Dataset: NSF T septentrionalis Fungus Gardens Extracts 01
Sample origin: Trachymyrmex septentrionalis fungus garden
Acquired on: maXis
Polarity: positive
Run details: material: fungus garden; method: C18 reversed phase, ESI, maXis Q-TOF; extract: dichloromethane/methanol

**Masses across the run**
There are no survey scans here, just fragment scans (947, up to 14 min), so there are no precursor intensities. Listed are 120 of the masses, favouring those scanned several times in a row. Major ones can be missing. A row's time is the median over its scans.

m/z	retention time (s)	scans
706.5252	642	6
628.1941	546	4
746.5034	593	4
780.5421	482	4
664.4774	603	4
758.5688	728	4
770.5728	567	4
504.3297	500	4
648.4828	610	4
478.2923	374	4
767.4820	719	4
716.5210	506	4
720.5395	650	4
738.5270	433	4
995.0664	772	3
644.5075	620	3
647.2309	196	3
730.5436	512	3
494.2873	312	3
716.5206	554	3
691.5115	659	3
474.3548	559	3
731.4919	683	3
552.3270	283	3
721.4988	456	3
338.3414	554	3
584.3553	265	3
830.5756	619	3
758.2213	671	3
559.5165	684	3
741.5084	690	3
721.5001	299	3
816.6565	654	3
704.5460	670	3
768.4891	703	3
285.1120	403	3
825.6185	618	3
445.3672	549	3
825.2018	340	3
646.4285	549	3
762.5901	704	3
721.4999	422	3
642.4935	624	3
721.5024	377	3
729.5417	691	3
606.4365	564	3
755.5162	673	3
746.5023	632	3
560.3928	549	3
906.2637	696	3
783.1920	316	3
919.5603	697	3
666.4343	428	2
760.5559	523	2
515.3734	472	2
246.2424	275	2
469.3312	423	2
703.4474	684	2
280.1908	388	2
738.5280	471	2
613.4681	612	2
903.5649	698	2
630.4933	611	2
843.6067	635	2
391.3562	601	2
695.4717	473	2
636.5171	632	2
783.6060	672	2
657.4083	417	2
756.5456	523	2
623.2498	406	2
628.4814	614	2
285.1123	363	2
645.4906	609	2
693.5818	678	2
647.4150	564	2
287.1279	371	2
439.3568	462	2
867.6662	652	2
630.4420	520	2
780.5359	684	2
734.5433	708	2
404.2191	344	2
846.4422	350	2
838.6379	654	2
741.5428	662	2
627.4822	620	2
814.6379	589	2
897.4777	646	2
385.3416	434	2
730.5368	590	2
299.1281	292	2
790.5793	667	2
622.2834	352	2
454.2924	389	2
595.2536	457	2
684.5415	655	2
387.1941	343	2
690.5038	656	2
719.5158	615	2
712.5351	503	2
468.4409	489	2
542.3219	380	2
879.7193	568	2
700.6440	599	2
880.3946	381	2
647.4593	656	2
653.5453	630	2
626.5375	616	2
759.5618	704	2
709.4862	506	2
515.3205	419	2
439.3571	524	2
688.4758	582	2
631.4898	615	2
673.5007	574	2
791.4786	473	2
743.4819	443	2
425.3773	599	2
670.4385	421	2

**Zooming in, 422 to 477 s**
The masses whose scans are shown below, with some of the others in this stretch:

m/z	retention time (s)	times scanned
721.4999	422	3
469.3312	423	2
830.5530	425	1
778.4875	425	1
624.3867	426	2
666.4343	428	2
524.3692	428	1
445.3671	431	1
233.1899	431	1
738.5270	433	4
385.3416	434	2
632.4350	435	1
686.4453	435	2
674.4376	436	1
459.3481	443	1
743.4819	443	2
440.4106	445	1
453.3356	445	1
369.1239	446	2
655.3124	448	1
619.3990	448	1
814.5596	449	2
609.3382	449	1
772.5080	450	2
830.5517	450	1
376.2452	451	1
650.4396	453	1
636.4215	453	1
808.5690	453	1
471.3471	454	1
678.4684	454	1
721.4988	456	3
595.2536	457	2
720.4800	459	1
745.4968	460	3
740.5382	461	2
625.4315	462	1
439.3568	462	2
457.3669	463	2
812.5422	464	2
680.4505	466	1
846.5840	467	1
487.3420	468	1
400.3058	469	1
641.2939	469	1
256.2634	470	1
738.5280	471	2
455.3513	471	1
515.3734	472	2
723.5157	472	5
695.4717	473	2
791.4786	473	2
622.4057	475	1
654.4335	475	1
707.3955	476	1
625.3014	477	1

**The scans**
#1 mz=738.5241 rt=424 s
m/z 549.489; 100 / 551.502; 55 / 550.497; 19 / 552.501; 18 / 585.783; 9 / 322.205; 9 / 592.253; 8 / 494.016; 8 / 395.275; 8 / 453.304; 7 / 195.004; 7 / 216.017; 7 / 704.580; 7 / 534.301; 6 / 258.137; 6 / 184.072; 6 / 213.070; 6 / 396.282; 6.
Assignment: phosphatidylglycerol (or its isomer BMP); PG 32:1; C38H73O10P; [M+NH4]+.
Peak formulas, by exact mass:
  195.004 C5H8O6P+
  213.070 C17H9+
  395.275 C30H35+
  549.489 C35H65O4+
  550.497 C31H69NO4P+
  551.502 C35H67O4+

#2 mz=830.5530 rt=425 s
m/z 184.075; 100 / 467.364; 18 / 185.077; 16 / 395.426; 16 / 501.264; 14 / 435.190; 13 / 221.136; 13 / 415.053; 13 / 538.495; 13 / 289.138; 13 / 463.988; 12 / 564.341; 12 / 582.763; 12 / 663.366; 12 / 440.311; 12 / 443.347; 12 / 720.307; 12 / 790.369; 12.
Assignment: Tentative composition C44H81NO11P+.

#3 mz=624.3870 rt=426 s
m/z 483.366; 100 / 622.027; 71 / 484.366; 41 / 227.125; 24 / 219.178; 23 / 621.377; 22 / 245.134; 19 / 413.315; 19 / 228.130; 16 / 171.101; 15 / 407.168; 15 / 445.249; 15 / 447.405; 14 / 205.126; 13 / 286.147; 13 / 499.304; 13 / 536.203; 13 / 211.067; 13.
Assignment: Tentative composition C30H59NO10P+.

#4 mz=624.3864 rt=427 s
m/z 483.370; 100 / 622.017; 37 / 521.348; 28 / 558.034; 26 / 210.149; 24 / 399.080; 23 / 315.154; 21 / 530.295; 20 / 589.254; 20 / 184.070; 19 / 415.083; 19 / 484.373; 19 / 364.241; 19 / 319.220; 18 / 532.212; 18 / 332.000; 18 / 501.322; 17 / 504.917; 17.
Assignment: Tentative composition C30H59NO10P+.

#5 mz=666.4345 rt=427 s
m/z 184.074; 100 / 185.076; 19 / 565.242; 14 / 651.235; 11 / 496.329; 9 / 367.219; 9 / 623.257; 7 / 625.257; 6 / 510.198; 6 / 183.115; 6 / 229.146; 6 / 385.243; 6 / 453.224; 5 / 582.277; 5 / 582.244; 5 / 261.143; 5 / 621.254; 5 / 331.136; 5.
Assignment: C33H65NO10P+; most likely C33H64NO10P as [M+H]+. No structure assigned. This scan alone may not settle the call.
Peak formulas, by exact mass:
  183.115 C7H20O3P+
  184.074 C5H15NO4P+
  453.224 C20H38O9P+

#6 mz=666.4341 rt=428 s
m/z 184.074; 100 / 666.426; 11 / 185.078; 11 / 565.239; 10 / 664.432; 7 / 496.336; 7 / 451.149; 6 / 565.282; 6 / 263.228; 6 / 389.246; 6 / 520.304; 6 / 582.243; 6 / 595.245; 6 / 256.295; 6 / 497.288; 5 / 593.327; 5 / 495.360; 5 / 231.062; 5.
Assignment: Tentative composition C33H65NO10P+.

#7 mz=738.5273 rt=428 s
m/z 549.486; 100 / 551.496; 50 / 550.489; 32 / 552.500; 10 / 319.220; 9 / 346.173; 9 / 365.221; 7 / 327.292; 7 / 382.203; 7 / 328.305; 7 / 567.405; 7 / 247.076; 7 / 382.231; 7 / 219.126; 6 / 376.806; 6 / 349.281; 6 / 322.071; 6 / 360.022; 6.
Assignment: Fragments are those of a phosphatidylglycerol (or its isomer BMP). Mass fits PG 32:1, C38H73O10P, as [M+NH4]+. Only the total of carbons and double bonds is known.
Peak formulas, by exact mass:
  247.076 C17H11O2+
  549.486 C35H65O4+

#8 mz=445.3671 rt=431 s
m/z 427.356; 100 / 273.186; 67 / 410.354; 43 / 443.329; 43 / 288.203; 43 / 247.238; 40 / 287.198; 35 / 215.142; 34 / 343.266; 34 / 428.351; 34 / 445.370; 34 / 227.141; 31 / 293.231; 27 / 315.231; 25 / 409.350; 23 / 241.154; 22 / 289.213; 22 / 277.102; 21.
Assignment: Ion formula C29H49O3+; adduct and structure open. Some main peaks are unassigned, so the spectrum may be mixed.

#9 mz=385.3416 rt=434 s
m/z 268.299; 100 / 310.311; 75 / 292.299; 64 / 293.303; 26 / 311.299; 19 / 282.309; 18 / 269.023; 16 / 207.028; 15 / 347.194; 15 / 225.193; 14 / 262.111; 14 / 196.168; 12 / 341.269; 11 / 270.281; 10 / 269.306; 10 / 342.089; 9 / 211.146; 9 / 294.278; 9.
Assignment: Tentative composition C22H45N2O3+.
Peak formulas, by exact mass:
  268.299 C18H38N+
  292.299 C20H38N+ (loss of C2H7NO3)
  294.278 C19H36NO+ (loss of C3H9NO2)
  310.311 C20H40NO+ (loss of C2H5NO2)

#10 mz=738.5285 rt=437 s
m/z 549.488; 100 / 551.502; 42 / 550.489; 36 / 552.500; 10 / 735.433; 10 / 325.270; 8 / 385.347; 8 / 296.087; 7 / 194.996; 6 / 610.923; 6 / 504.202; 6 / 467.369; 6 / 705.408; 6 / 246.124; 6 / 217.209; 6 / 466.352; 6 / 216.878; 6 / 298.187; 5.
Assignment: [M+NH4]+ of PG 32:1, C38H73O10P (rule-based lipid annotation).
Peak formulas, by exact mass:
  246.124 C11H21NO3P+
  298.187 C12H28NO7+
  385.347 C27H45O+
  549.488 C35H65O4+
  551.502 C35H67O4+
  552.500 C34H66NO4+

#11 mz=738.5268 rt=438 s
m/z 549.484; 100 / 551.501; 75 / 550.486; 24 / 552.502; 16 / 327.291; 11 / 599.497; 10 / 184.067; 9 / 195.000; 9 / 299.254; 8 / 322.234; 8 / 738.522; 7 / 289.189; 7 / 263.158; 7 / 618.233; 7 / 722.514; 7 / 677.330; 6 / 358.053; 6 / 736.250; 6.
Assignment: PG 32:1, C38H73O10P, [M+NH4]+; phosphatidylglycerol (or its isomer BMP) by its class-specific fragments.
Peak formulas, by exact mass:
  327.291 C23H37N+•
  551.501 C35H67O4+
  738.522 C38H77NO10P+ precursor

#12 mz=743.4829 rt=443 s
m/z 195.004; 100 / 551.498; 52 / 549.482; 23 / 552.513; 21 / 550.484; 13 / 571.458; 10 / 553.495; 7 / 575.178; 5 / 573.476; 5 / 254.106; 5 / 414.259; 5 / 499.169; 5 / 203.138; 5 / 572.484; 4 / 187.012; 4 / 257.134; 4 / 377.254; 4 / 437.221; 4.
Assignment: Ion formula C38H73NaO10P+; adduct and structure open. Likely class: Glycerophospholipids.
Peak formulas, by exact mass:
  187.012 C5H9NaO4P+
  377.254 C19H37O7+
  549.482 C33H66NaO4+
  551.498 C33H68NaO4+
  553.495 C36H66NaO2+
  571.458 C33H63O7+

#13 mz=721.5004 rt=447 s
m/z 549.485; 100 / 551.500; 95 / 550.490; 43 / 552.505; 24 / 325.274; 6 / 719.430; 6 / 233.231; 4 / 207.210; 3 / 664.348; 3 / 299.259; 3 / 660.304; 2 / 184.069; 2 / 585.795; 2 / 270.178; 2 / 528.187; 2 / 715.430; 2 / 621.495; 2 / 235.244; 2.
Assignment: Ion formula C38H74O10P+; adduct and structure open. Another ion of the same compound would help confirm this.

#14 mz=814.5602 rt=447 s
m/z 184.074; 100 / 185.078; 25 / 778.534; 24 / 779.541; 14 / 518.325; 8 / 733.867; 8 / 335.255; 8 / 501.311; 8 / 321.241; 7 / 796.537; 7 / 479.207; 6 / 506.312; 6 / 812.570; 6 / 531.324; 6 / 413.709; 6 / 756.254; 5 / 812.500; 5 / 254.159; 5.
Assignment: Tentatively the lipid PC 36:4;O2 (C44H80NO10P, [M+H]+).
Peak formulas, by exact mass:
  184.074 C5H15NO4P+
  254.159 C10H24NO6+
  321.241 C20H33O3+
  506.312 C28H44NO7+
  518.325 C26H49NO7P+
  778.534 C44H77NO8P+ (loss of 2 H2O)

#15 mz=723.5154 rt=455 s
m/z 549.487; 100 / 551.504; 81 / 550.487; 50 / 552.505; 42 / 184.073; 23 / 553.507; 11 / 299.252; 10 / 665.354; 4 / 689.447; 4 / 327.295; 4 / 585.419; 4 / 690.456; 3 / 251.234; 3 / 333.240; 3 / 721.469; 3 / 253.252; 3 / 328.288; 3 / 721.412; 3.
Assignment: C38H76O10P+; most likely C38H75O10P as [M+H]+. No structure assigned. Likely class: Glycerophospholipids.
Peak formulas, by exact mass:
  549.487 C35H65O4+
  551.504 C35H67O4+

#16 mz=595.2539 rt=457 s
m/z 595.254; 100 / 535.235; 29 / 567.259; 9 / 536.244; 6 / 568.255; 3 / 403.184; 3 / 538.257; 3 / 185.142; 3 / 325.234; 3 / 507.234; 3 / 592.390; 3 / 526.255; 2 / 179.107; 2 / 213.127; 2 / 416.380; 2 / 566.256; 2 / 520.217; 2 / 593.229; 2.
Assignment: Tentative composition C34H35N4O6+.

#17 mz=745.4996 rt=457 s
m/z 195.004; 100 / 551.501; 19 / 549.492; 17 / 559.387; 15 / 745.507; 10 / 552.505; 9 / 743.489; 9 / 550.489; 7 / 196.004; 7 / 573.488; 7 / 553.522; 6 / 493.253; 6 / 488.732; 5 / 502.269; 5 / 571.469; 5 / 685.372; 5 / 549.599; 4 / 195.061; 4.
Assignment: Tentative composition C38H75NaO10P+.
Peak formulas, by exact mass:
  195.004 C3H9NaO6P+
  573.488 C37H65O4+
  745.507 C38H75NaO10P+ precursor

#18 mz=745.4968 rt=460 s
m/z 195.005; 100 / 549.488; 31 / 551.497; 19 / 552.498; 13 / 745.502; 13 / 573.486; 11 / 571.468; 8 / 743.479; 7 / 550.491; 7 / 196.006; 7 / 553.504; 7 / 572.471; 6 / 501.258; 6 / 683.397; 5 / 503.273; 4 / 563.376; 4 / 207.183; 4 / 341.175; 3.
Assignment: C38H75NaO10P+; most likely C38H75O10P as [M+Na]+. No structure assigned. Likely class: Glycerophospholipids.
Peak formulas, by exact mass:
  501.258 C23H43NaO8P+
  503.273 C23H45NaO8P+
  549.488 C35H65O4+
  745.502 C38H75NaO10P+ precursor

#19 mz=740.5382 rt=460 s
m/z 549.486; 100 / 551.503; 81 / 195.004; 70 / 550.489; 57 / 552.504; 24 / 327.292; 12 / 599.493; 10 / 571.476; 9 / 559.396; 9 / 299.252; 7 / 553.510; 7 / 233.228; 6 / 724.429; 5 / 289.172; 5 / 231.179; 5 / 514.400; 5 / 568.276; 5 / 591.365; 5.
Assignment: Tentative composition C38H79NO10P+.
Peak formulas, by exact mass:
  327.292 C23H37N+•
  549.486 C35H65O4+
  551.503 C35H67O4+
  559.396 C27H60O9P+

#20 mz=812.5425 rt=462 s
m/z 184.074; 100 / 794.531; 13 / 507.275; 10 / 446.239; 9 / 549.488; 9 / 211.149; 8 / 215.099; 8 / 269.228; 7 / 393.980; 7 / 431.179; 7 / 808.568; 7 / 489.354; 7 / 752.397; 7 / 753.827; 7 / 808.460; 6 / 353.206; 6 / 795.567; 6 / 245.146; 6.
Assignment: Likely the lipid PC 36:5;O2 (C44H78NO10P, [M+H]+).
Peak formulas, by exact mass:
  184.074 C5H15NO4P+
  211.149 C16H19+
  507.275 C27H42NO6P+•
  549.488 C35H65O4+
  794.531 C44H77NO9P+ (loss of H2O)

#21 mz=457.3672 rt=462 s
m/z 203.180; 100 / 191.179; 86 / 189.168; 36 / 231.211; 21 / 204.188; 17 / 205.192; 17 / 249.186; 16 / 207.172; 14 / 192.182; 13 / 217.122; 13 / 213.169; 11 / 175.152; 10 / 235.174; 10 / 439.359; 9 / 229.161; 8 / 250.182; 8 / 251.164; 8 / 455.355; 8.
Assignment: Ion formula C30H49O3+; adduct and structure open.

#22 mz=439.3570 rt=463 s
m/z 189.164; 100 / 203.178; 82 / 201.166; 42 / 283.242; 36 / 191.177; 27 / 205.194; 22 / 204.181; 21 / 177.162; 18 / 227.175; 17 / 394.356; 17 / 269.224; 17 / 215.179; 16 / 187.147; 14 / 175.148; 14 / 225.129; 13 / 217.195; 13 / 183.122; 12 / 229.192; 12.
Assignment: Ion formula C30H47O2+; adduct and structure open. This scan alone may not settle the call.
Peak formulas, by exact mass:
  175.148 C13H19+
  189.164 C14H21+
  203.178 C15H23+
  215.179 C16H23+
  217.195 C16H25+
  283.242 C21H31+

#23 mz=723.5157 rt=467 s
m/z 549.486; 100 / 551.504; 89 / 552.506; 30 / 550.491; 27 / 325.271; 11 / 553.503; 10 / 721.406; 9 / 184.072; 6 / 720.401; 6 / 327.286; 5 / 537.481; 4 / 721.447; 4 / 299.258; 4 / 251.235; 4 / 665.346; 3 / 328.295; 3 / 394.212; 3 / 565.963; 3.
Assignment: C38H76O10P+; most likely C38H75O10P as [M+H]+. No structure assigned. Likely class: Glycerophospholipids. This scan alone may not settle the call.
Peak formulas, by exact mass:
  549.486 C35H65O4+
  551.504 C35H67O4+

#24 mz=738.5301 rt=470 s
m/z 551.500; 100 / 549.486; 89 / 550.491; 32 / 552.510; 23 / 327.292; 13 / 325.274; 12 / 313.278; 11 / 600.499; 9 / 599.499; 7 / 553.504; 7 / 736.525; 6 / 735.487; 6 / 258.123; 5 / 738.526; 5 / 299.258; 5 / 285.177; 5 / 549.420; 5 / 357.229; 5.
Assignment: Lipid: PG 32:1 (C38H73O10P, [M+NH4]+). Only the total of carbons and double bonds is known.
Peak formulas, by exact mass:
  299.258 C18H35O3+
  325.274 C20H37O3+
  327.292 C23H37N+•
  549.486 C35H65O4+
  738.526 C38H77NO10P+ precursor

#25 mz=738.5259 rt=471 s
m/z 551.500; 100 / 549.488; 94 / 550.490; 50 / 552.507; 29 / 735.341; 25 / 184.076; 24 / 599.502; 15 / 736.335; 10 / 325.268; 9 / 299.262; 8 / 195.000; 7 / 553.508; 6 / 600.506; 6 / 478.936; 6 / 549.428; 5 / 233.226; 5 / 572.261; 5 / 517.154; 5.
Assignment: Ion formula C38H77NO10P+; adduct and structure open. Likely class: Glycerophospholipids.
Peak formulas, by exact mass:
  184.076 C12H10NO+
  233.226 C17H29+
  549.428 C30H62O6P+
  549.488 C35H65O4+
  551.500 C35H67O4+

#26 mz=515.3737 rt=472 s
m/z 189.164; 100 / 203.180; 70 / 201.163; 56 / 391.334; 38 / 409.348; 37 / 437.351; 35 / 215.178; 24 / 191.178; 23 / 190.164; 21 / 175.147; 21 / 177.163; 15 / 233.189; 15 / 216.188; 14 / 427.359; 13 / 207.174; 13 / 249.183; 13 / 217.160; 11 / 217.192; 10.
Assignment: C32H51O5+; most likely C32H50O5 as [M+H]+. No structure assigned. Likely class: Prenol lipids.
Peak formulas, by exact mass:
  175.147 C13H19+
  177.163 C13H21+
  189.164 C14H21+
  201.163 C15H21+
  203.180 C15H23+
  207.174 C14H23O+
  216.188 C16H24+•
  233.189 C16H25O+
  409.348 C29H45O+
  427.359 C29H47O2+ (loss of C3H4O3)

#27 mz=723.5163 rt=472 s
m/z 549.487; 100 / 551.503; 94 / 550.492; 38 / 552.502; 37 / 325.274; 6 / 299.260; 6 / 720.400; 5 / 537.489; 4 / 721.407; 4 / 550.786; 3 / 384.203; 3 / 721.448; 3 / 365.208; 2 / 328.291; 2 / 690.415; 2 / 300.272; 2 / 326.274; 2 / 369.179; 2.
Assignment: C38H76O10P+; most likely C38H75O10P as [M+H]+. No structure assigned. Likely class: Glycerophospholipids.
Peak formulas, by exact mass:
  325.274 C20H37O3+
  537.489 C34H65O4+
  549.487 C35H65O4+
  551.503 C35H67O4+

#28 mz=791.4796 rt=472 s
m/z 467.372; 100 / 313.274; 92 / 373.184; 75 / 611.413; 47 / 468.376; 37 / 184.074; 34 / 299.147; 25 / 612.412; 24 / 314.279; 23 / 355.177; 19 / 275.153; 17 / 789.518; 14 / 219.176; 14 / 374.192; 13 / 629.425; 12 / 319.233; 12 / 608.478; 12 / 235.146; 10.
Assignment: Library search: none. Formula: undetermined. Precursor loses C6H10O5 to 629.425, C12H20O10 to 467.372.

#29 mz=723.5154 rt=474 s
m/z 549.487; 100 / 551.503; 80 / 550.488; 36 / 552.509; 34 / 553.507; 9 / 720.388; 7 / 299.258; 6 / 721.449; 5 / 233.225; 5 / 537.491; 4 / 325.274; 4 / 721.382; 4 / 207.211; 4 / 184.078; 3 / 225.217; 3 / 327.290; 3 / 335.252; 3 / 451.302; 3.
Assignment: C38H76O10P+; most likely C38H75O10P as [M+H]+. No structure assigned. Likely class: Glycerophospholipids.
Peak formulas, by exact mass:
  299.258 C18H35O3+
  325.274 C20H37O3+
  549.487 C35H65O4+
  551.503 C35H67O4+

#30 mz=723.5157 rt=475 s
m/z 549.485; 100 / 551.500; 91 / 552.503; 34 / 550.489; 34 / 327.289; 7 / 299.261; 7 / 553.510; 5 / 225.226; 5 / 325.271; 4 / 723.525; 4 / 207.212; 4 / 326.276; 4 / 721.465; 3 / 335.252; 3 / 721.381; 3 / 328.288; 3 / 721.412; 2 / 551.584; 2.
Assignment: C38H76O10P+; most likely C38H75O10P as [M+H]+. No structure assigned. Likely class: Glycerophospholipids.
Peak formulas, by exact mass:
  327.289 C20H39O3+
  549.485 C35H65O4+
  551.500 C35H67O4+
  723.525 C38H76O10P+ precursor

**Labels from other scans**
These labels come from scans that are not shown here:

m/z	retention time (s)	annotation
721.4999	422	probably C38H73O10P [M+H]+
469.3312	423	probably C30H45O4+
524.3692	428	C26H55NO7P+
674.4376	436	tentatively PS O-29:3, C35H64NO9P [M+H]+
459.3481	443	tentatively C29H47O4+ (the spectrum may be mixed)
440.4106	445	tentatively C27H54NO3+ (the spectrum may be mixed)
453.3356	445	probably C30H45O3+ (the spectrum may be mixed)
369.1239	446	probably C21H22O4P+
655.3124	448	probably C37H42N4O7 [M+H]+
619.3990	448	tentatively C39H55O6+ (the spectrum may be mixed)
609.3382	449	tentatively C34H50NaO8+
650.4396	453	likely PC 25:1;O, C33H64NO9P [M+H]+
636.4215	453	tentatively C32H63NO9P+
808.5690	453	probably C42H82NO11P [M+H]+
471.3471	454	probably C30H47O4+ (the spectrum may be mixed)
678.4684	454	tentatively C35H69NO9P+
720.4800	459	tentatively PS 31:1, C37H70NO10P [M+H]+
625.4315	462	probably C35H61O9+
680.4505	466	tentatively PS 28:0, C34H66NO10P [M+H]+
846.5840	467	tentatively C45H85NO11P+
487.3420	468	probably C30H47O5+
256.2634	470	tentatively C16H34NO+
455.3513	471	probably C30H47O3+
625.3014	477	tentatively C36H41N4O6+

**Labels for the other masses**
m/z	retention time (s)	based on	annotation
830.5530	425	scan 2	tentatively C44H81NO11P+
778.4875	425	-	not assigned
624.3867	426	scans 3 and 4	tentatively C30H59NO10P+
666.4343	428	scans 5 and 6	probably C33H64NO10P [M+H]+
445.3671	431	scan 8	probably C29H49O3+ (the spectrum may be mixed)
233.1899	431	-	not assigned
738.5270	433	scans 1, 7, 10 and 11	PG 32:1 or its isomer BMP, C38H73O10P [M+NH4]+
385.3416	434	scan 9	tentatively C22H45N2O3+
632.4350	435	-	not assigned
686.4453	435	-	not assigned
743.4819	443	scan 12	C38H73NaO10P+
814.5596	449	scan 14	tentatively PC 36:4;O2, C44H80NO10P [M+H]+
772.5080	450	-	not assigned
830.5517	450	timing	probably [M+Na]+ of the molecule that gives 808.5690 (C42H82NO11P)
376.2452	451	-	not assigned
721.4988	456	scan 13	probably C38H74O10P+
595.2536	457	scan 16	tentatively C34H35N4O6+
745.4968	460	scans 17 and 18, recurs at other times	probably C38H75O10P [M+Na]+ (perhaps background, or a peak's tail)
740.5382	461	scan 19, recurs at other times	tentatively C38H79NO10P+ (perhaps background, or a peak's tail)
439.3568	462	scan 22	probably C30H47O2+
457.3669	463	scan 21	probably C30H49O3+
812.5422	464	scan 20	likely PC 36:5;O2, C44H78NO10P [M+H]+
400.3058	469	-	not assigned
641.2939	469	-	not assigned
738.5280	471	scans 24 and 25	PG 32:1 or its isomer BMP, C38H73O10P [M+NH4]+
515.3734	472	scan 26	probably C32H50O5 [M+H]+
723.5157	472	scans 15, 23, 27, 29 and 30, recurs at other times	probably C38H75O10P [M+H]+ (perhaps background, or a peak's tail)
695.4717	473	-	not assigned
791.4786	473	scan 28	not assigned
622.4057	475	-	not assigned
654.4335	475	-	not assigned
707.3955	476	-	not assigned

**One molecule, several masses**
- At 453 s, 2 masses probably come from one molecule, C42H82NO11P: 808.5690 [M+H]+ and 830.5517 [M+Na]+.